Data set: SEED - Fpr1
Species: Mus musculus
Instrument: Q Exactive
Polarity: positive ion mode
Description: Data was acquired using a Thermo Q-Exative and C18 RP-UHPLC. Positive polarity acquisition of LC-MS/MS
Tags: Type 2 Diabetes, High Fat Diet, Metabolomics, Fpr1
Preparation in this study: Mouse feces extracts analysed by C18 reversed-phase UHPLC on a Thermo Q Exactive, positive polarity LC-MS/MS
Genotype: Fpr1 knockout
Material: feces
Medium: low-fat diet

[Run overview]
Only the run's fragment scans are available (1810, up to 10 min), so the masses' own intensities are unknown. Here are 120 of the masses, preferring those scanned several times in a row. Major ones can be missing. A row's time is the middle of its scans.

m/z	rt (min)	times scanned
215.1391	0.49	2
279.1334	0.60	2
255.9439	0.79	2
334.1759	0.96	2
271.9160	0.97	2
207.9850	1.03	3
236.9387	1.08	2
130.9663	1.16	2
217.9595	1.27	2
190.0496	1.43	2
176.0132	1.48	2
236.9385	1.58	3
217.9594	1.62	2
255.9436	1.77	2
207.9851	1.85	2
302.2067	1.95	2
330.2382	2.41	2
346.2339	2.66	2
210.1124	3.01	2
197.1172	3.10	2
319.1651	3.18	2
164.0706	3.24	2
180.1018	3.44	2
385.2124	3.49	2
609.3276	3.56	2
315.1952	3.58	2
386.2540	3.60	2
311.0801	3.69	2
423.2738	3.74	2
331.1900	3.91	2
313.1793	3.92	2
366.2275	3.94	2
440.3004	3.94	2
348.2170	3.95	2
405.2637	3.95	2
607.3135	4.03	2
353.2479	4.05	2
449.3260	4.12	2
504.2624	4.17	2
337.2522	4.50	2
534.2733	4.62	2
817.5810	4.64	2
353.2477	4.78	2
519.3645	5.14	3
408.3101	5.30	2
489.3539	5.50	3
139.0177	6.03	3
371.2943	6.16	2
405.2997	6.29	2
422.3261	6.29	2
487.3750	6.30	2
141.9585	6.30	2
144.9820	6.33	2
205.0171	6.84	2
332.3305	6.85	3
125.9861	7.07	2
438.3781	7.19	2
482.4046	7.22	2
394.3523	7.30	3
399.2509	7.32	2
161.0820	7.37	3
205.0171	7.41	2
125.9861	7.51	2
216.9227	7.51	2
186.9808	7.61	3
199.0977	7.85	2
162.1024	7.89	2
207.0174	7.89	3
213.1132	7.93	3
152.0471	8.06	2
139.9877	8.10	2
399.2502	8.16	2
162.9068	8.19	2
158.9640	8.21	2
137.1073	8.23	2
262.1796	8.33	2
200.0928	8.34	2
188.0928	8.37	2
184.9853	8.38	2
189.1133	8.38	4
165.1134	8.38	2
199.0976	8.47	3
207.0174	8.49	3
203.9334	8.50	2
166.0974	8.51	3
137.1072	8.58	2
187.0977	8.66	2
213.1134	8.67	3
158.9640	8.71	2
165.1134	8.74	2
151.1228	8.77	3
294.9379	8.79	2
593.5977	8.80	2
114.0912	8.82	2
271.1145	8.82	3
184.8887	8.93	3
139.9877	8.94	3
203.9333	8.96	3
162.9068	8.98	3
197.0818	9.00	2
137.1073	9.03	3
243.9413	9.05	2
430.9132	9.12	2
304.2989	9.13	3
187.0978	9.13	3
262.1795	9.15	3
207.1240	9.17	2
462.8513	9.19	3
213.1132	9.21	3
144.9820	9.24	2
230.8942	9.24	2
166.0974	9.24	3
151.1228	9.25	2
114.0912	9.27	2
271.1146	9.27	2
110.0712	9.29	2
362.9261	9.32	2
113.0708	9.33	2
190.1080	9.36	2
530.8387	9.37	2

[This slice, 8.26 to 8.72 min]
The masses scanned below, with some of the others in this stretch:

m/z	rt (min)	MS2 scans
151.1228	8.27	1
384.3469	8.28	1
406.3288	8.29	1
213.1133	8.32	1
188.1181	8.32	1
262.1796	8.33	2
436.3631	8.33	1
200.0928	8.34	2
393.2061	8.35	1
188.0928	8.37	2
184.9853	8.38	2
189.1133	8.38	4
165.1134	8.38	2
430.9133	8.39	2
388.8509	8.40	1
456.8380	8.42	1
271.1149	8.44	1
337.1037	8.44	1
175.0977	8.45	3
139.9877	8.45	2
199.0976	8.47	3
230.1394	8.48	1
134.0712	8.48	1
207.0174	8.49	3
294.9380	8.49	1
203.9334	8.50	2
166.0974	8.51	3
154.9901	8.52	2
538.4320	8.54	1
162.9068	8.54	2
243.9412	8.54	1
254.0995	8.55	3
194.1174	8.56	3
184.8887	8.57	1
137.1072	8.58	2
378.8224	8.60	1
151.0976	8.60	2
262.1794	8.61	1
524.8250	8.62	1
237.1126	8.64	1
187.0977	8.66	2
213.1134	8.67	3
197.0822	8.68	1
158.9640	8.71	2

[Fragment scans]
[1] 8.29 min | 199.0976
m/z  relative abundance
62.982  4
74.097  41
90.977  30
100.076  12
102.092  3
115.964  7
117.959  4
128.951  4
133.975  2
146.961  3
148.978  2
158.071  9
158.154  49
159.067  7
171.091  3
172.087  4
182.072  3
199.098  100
Low-mass fragments fit 172.087 C10H10N3+, 171.091 C11H11N2+, 159.067 C8H7N4+, 158.071 C9H8N3+.

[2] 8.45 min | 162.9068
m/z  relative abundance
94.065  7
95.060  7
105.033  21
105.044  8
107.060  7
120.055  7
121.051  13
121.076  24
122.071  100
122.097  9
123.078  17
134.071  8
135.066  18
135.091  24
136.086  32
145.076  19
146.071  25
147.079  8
No confident match or formula.

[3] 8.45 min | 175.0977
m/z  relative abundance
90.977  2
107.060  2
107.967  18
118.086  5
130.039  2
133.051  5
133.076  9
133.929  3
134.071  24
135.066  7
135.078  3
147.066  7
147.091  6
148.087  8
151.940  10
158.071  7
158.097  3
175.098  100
Tentative composition C9H11N4+. This spectrum alone may not be enough to confirm it.
Assigned peaks: 107.060 C6H7N2+ (C3H4N2 lost) | 130.039 C7H4N3+ (C2H7N lost) | 133.051 C6H5N4+ (C3H6 lost) | 133.076 C8H9N2+ (CH2N2 lost) | 134.071 C7H8N3+ (C2H3N lost) | 135.066 C6H7N4+ (C3H4 lost) | 135.078 C7H9N3+• | 147.066 C7H7N4+ (C2H4 lost) | 148.087 C8H10N3+ (HCN lost) | 158.071 C9H8N3+ (NH3 lost) | 175.098 precursor

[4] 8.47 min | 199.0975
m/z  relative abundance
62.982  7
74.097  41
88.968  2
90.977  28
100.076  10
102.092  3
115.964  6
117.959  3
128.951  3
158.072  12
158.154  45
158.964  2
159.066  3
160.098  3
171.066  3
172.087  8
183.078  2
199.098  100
Neutral losses: HCN to 172.087. Low-mass fragments fit 172.087 C10H10N3+, 171.066 C9H7N4+, 159.066 C8H7N4+, 158.072 C9H8N3+.

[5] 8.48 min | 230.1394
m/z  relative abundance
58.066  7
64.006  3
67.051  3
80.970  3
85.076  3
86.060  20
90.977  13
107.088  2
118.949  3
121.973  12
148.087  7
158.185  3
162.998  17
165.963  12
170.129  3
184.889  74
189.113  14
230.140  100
Tentative composition C12H16N5+. This ion alone may not settle the call.

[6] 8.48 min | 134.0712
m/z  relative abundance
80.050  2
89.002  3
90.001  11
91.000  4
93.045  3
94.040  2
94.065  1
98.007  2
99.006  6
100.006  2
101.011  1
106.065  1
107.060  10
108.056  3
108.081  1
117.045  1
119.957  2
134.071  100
Tentative composition C7H8N3+.

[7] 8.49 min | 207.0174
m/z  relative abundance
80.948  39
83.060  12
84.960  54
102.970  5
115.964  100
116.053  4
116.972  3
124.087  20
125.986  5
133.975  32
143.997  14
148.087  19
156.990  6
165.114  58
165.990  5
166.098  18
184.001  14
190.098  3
Reads as inorganic or metal-containing ion. A better scan would help confirm this.

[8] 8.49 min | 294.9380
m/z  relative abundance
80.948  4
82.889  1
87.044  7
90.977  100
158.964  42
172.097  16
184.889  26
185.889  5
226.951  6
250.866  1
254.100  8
Reads as salt cluster ion.

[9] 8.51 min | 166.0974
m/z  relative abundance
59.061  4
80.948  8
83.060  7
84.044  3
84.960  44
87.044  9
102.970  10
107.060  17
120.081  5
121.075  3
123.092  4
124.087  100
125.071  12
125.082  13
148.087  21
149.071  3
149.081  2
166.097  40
Likely formula C8H11N3O ([M+H]+, ion C8H12N3O+).
Assigned peaks: 83.060 C4H7N2+ (C4H5NO lost) | 107.060 C6H7N2+ (C2H5NO lost) | 124.087 C6H10N3+ (C2H2O lost) | 125.071 C6H9N2O+ (C2H3N lost) | 148.087 C8H10N3+ (H2O lost) | 166.097 precursor
Chance of each structure for C8H11N3O [M+H]+: N-(2,4-diaminophenyl)acetamide, CC(=O)Nc1ccc(N)cc1N, p=0.08 | CC(=O)Nc1cnc(C)nc1C (in silico), p=0.05 | N-(2,5-dimethylpyrimidin-4-yl)acetamide, CC(=O)Nc1nc(C)ncc1C (in silico), p=0.03 | not listed, p=0.84

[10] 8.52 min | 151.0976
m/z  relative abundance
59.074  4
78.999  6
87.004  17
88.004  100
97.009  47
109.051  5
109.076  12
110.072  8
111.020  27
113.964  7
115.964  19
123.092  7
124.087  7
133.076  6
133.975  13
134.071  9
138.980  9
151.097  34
Tentative composition C7H11N4+. This spectrum alone may not be enough to confirm it. Some main peaks are unassigned, so the spectrum may be mixed.

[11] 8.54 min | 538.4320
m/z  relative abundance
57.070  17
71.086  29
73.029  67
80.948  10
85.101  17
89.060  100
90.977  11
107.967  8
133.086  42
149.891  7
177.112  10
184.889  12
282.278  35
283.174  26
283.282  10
Likely formula C28H56O8 ([M+NH4]+, ion C28H60NO8+).
Assigned peaks: 57.070 C4H9+ | 71.086 C5H11+ | 73.029 C3H5O2+ | 85.101 C6H13+
Chance of each structure for C28H56O8 [M+NH4]+: CCCCCCCCCCCCCCCC(=O)OCCOCCOCCOCCOCCOCCO, p=0.15 | not listed, p=0.85

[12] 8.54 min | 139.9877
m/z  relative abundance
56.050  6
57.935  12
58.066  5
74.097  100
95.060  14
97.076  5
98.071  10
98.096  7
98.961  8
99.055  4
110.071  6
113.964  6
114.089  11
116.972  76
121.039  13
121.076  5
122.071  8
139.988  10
No annotation.

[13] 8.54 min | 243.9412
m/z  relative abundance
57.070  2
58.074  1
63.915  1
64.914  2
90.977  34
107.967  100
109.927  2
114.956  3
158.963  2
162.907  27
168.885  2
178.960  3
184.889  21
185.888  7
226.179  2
Reads as inorganic or metal-containing ion.

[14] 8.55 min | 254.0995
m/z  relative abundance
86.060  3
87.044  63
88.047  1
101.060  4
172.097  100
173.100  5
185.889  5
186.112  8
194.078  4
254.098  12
Tentatively 2-[acetyl(2-acetyloxyethyl)amino]ethyl acetate, CC(=O)OCCN(CCOC(C)=O)C(C)=O (C10H17NO5, [M+Na]+).
Assigned peaks: 87.044 C4H7O2+ | 172.097 C8H14NO3+ (C2H3NaO2 lost) | 186.112 C9H16NO3+ (CHNaO2 lost) | 194.078 C8H13NNaO3+ (C2H4O2 lost) | 254.098 precursor
Chance of each structure for C10H17NO5 [M+Na]+: 2-[acetyl(2-acetyloxyethyl)amino]ethyl acetate, CC(=O)OCCN(CCOC(C)=O)C(C)=O, p=0.65 | not listed, p=0.35

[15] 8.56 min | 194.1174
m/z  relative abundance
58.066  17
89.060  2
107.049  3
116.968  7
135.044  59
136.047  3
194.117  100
Tentatively (4-carboxyphenyl)methyl-trimethylazanium, C[N+](C)(C)Cc1ccc(C(=O)O)cc1 (C11H16NO2, [M]+).
Assigned peaks: 58.066 C3H8N+ | 107.049 C7H7O+ (C4H9NO lost) | 135.044 C8H7O2+ (C3H9N lost) | 194.117 precursor
Chance of each structure for C11H16NO2 [M]+: (4-carboxyphenyl)methyl-trimethylazanium, C[N+](C)(C)Cc1ccc(C(=O)O)cc1, p=0.57 | (3-carboxyphenyl)methyl-trimethylazanium, C[N+](C)(C)Cc1cccc(C(=O)O)c1, p=0.06 | not listed, p=0.37

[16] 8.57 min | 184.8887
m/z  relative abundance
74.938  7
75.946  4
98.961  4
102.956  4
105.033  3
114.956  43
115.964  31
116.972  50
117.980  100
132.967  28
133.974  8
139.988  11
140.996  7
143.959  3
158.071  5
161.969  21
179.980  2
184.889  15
Reads as inorganic or metal-containing ion.

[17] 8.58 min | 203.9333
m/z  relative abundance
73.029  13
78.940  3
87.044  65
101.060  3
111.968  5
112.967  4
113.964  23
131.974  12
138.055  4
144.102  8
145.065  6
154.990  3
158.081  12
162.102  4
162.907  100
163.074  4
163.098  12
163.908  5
Not annotated.

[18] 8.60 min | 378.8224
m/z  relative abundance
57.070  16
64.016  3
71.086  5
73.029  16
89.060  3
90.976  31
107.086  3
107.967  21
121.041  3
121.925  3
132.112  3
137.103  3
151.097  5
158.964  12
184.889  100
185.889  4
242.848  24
Reads as inorganic or metal-containing ion.

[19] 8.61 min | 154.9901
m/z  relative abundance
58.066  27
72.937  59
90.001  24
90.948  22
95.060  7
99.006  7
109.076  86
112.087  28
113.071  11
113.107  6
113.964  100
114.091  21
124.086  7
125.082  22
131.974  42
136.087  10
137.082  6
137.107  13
Probably not a sample metabolite as such: iron adduct ion, FeC4H7N2O+.

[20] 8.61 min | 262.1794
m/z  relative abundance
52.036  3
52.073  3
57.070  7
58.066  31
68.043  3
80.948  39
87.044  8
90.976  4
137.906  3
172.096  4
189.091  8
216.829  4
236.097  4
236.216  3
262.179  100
Tentative composition C16H24NO2+. A better scan would help confirm this.
Assigned peaks: 57.070 C4H9+ | 58.066 C3H8N+ | 87.044 C4H7O2+ | 189.091 C12H13O2+ (C4H11N lost) | 262.179 precursor
Chance of each structure for C16H25NO3 [M+H-H2O]+: Axomadol, COc1cccc(C2(O)CC(O)CCC2CN(C)C)c1, p=0.25 | not listed, p=0.75

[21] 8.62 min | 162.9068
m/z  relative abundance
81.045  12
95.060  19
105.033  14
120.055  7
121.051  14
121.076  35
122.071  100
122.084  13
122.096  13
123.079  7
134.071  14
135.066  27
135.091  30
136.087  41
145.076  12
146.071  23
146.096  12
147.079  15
Unknown.

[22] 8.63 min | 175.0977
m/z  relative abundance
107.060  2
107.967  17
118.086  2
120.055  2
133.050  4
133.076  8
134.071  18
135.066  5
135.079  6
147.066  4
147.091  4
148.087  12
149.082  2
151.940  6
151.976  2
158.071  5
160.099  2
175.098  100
Tentative composition C9H11N4+.
Assigned peaks: 107.060 C6H7N2+ (C3H4N2 lost) | 120.055 C6H6N3+ (C3H5N lost) | 133.050 C6H5N4+ (C3H6 lost) | 133.076 C8H9N2+ (CH2N2 lost) | 134.071 C7H8N3+ (C2H3N lost) | 135.066 C6H7N4+ (C3H4 lost) | 135.079 C7H9N3+• | 147.066 C7H7N4+ (C2H4 lost) | 148.087 C8H10N3+ (HCN lost) | 149.082 C7H9N4+ (C2H2 lost) | 158.071 C9H8N3+ (NH3 lost) | 175.098 precursor

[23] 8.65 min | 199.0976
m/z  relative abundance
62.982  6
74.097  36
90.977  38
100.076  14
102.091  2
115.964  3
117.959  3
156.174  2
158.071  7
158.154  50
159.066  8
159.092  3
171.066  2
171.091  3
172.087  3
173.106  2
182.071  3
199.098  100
Low-mass fragments fit 172.087 C10H10N3+, 171.091 C11H11N2+, 159.066 C8H7N4+, 158.071 C9H8N3+.

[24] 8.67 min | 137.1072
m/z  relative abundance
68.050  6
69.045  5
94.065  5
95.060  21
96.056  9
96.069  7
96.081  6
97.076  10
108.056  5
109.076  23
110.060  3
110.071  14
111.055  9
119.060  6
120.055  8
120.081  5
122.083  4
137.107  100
Likely formula C8H12N2 ([M+H]+, ion C8H13N2+).
Assigned peaks: 68.050 C4H6N+ (C4H7N lost) | 69.045 C3H5N2+ (C5H8 lost) | 94.065 C6H8N+ (C2H5N lost) | 95.060 C5H7N2+ (C3H6 lost) | 96.081 C6H10N+ (C2H3N lost) | 97.076 C5H9N2+ (C3H4 lost) | 109.076 C6H9N2+ (C2H4 lost) | 120.081 C8H10N+ (NH3 lost) | 122.083 C7H10N2+• | 137.107 precursor
Chance of each structure for C8H12N2 [M+H]+: 2-ethyl-3,5-dimethylpyrazine, CCc1ncc(C)nc1C, p=0.21 | 3-Ethyl-2,5-dimethylpyrazine, CCc1nc(C)cnc1C, p=0.10 | not listed, p=0.69

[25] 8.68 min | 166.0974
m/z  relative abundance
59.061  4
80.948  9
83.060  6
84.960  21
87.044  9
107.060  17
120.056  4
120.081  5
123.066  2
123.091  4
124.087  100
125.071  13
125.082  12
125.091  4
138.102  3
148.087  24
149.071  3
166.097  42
Composition C8H12N3O+; not identified further.
Assigned peaks: 59.061 C2H7N2+ | 83.060 C4H7N2+ (C4H5NO lost) | 107.060 C6H7N2+ (C2H5NO lost) | 123.091 C7H11N2+ (HNCO lost) | 124.087 C6H10N3+ (C2H2O lost) | 125.071 C6H9N2O+ (C2H3N lost) | 148.087 C8H10N3+ (H2O lost) | 166.097 precursor

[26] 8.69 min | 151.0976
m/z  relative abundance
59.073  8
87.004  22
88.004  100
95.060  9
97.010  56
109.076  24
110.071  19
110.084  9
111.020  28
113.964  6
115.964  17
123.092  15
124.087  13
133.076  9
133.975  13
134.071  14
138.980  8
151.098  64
Tentative composition C7H11N4+. This spectrum alone may not be enough to confirm it.

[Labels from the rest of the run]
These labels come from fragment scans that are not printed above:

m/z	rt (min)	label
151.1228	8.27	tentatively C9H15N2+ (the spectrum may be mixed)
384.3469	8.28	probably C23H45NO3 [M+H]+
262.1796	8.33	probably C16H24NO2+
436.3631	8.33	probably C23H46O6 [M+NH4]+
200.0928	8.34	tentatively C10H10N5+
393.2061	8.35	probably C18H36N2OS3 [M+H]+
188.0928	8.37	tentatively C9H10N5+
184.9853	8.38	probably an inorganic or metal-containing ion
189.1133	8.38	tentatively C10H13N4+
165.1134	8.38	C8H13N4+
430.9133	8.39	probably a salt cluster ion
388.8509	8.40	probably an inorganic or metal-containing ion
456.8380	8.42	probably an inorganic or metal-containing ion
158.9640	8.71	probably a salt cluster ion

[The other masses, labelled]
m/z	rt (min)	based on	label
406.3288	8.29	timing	probably [M+Na]+ of the molecule that gives 384.3469 (C23H45NO3)
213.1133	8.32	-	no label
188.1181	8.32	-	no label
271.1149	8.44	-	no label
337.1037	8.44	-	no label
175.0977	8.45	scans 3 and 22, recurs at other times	tentatively C9H11N4+ (perhaps background, or a peak's tail)
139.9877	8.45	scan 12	no label
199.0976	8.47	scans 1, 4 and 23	no label
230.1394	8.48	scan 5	tentatively C12H16N5+
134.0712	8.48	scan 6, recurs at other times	tentatively C7H8N3+ (perhaps background, or a peak's tail)
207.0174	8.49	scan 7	probably an inorganic or metal-containing ion
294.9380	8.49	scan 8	probably a salt cluster ion
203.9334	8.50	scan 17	no label
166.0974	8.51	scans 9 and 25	probably C8H11N3O [M+H]+
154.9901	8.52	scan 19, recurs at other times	probably an iron adduct ion (perhaps background, or a peak's tail)
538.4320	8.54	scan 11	probably C28H56O8 [M+NH4]+
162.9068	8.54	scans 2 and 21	no label
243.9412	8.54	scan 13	probably an inorganic or metal-containing ion
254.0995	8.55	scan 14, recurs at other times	tentatively 2-[acetyl(2-acetyloxyethyl)amino]ethyl acetate, C10H17NO5 [M+Na]+, usually a lab contaminant (perhaps background, or a peak's tail)
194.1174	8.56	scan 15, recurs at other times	tentatively (4-carboxyphenyl)methyl-trimethylazanium, C11H16NO2 [M]+, usually a lab contaminant (perhaps background, or a peak's tail)
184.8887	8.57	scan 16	probably an inorganic or metal-containing ion
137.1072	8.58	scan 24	probably C8H12N2 [M+H]+
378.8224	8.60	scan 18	probably an inorganic or metal-containing ion
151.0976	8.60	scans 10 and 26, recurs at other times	tentatively C7H11N4+ (the spectrum may be mixed) (perhaps background, or a peak's tail)
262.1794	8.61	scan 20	tentatively C16H24NO2+
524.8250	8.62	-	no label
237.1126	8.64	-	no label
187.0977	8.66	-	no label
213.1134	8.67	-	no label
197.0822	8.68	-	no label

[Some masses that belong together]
- At 8.28 min, 2 masses probably come from one molecule, C23H45NO3: 384.3469 [M+H]+ and 406.3288 [M+Na]+.